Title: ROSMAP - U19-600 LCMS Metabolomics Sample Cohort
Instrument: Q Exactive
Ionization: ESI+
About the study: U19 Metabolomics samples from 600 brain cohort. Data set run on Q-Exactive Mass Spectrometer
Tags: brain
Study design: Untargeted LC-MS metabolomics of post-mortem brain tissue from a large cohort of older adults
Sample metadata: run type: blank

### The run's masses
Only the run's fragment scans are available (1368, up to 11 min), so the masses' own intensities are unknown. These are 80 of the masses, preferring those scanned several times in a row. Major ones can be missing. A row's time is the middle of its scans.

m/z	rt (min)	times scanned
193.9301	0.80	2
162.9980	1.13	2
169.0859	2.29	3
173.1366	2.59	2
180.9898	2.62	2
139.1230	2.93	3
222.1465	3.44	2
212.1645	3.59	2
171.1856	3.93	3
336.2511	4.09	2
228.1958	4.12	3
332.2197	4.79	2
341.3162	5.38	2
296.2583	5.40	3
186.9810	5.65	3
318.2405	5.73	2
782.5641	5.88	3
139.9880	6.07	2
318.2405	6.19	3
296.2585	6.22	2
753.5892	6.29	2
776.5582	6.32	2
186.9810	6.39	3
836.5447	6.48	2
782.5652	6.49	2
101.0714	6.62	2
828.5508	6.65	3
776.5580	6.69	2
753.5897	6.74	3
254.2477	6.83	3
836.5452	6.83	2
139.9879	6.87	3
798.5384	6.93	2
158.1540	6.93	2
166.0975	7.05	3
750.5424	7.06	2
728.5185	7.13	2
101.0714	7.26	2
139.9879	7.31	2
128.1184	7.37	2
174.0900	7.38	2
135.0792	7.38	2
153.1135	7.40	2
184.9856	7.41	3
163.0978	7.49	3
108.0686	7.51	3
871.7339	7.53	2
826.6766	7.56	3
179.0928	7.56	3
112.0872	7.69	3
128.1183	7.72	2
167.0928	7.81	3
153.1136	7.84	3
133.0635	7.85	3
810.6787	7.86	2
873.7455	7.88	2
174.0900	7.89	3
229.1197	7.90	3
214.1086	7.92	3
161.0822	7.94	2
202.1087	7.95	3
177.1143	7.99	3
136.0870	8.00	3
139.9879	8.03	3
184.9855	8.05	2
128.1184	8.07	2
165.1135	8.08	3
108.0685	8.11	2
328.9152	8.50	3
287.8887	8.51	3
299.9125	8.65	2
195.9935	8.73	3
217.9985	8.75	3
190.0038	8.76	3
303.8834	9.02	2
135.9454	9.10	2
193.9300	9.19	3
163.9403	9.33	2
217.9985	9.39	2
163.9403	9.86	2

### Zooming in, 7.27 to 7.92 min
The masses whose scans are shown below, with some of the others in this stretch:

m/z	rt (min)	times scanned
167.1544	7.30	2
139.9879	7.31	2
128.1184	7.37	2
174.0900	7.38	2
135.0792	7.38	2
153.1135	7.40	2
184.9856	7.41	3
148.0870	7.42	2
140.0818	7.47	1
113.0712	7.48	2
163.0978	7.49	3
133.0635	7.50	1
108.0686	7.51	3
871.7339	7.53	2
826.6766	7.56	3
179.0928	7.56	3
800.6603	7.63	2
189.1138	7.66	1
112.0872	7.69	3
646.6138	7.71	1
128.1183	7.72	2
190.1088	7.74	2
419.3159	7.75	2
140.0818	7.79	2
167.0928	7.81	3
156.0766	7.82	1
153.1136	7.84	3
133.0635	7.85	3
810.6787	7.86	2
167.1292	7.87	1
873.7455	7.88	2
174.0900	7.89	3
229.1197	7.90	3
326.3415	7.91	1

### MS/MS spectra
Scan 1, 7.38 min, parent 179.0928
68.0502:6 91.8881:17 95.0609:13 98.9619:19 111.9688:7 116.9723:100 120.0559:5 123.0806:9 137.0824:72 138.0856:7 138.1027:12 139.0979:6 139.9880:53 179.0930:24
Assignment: Composition C8H11N4O+; not identified further. This scan alone may not settle the call. Much of the strong signal is not assigned to this ion.

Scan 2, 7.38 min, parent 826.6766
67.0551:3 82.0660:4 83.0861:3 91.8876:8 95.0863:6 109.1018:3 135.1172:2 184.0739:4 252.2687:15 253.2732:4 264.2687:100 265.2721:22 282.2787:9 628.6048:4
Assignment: Peaks explained: 282.2787 C18H36NO+, 264.2687 C18H34N+, 252.2687 C17H34N+. Probably HexCer 42:2;O3, C48H91NO9, as [M+H]+. Estimated probability 0.88.

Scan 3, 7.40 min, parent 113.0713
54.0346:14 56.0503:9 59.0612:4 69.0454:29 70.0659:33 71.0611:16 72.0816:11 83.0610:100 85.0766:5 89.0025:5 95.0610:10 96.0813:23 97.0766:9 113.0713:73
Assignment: Fragments: 83.0610 C4H7N2+, 70.0659 C4H8N+. Ion C5H9N2O+, likely [M+H]+ of C5H8N2O; structure open. Estimated probability 0.76.

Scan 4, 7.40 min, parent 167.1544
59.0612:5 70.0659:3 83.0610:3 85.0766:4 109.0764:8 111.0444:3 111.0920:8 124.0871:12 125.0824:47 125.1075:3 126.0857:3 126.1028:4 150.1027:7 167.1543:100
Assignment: Best ion formula, uncertain: C10H19N2+. This scan alone may not settle the call.

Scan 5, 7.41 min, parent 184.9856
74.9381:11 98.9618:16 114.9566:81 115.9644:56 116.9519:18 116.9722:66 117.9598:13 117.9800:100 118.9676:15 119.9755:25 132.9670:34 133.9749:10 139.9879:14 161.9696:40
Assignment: Reads as inorganic or metal-containing ion. Estimated probability 0.80.

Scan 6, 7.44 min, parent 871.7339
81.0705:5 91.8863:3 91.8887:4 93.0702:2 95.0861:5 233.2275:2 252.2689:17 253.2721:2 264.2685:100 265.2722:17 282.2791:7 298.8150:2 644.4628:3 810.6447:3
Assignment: Best ion formula, uncertain: C50H99N2O9+. Estimated probability 0.67.

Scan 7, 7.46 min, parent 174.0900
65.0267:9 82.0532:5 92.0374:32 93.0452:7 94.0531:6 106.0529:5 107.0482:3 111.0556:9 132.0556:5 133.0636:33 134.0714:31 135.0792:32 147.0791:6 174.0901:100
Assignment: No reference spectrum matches. No confident formula. Precursor loses HCN to 147.0791.

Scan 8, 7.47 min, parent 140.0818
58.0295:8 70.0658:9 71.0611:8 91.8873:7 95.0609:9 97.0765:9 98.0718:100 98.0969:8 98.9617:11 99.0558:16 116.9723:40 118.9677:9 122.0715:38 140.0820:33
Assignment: Ion C6H10N3O+, likely [M+H]+ of C6H9N3O; structure open. Estimated probability 0.85.

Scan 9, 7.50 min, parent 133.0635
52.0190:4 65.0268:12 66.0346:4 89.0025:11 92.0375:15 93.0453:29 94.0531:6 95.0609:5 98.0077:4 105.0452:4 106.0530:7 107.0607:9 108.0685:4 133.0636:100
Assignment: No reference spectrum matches. No confident formula. Precursor loses HCN to 106.0530.

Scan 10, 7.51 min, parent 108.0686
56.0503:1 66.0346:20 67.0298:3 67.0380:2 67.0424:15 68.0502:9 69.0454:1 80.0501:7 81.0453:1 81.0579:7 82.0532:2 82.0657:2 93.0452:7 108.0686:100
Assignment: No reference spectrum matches. No confident formula. Precursor loses HCN to 81.0579.

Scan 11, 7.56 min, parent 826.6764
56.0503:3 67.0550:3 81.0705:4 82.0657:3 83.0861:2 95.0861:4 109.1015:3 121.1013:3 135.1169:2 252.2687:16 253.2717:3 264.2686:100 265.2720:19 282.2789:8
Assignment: Peaks explained: 282.2789 C18H36NO+, 264.2686 C18H34N+, 252.2687 C17H34N+, 81.0705 C6H9+. Probably HexCer 42:2;O3, C48H91NO9, as [M+H]+. Estimated probability 0.90.

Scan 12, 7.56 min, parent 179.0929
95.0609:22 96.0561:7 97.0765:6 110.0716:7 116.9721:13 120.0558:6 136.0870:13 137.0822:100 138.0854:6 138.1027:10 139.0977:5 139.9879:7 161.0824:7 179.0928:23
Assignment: Peaks explained: 137.0822 C6H9N4+, 95.0609 C5H7N2+. Ion C8H11N4O+, likely [M+H]+ of C8H10N4O; structure open. Estimated probability 0.85.

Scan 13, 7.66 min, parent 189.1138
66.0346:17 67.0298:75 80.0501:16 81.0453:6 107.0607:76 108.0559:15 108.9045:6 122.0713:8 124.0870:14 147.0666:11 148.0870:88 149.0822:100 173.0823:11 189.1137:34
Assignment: Best ion formula, uncertain: C10H13N4+. Estimated probability 0.69.

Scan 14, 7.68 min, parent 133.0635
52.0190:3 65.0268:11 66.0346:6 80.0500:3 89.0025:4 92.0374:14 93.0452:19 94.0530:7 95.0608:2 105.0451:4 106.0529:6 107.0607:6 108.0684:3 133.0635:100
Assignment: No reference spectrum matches. No confident formula. Precursor loses HCN to 106.0529.

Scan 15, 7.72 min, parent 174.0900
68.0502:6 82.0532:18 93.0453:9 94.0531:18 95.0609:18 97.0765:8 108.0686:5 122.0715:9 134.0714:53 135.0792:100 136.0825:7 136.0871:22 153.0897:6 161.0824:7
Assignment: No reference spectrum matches. No confident formula.

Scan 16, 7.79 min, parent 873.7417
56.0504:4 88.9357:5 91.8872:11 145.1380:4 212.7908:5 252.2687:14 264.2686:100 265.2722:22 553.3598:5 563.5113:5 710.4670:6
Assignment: A weak lead: HexCer 44:2;O3, C50H95NO9, [M+NH4]+. What was isolated is the M+2 isotope of that ion. Estimated probability 0.67.

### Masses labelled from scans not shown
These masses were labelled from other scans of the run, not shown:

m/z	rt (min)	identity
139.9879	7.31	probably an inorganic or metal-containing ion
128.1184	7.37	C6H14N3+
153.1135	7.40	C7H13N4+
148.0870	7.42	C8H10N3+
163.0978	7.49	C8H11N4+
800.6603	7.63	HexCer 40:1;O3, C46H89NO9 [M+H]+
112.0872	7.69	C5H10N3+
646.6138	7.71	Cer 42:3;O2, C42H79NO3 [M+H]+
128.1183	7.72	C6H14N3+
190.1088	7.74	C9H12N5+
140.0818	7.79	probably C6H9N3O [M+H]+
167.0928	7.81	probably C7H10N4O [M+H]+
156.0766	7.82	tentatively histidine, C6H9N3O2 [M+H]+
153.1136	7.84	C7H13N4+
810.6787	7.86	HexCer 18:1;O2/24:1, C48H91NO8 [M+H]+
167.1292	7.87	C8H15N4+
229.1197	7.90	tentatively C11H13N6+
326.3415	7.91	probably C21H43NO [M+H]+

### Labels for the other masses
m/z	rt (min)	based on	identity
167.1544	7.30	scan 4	tentatively C10H19N2+
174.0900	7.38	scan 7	no label
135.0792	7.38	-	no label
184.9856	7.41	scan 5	probably an inorganic or metal-containing ion
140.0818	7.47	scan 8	probably C6H9N3O [M+H]+
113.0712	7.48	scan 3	probably C5H8N2O [M+H]+
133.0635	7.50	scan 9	no label
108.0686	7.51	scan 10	no label
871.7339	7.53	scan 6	tentatively C50H99N2O9+
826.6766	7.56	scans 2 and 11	likely HexCer 42:2;O3, C48H91NO9 [M+H]+
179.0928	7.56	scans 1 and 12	probably C8H10N4O [M+H]+
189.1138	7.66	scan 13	tentatively C10H13N4+
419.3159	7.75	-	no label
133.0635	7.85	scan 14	no label
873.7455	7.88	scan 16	perhaps an isotope peak of C50H99N2O9+
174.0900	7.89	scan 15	no label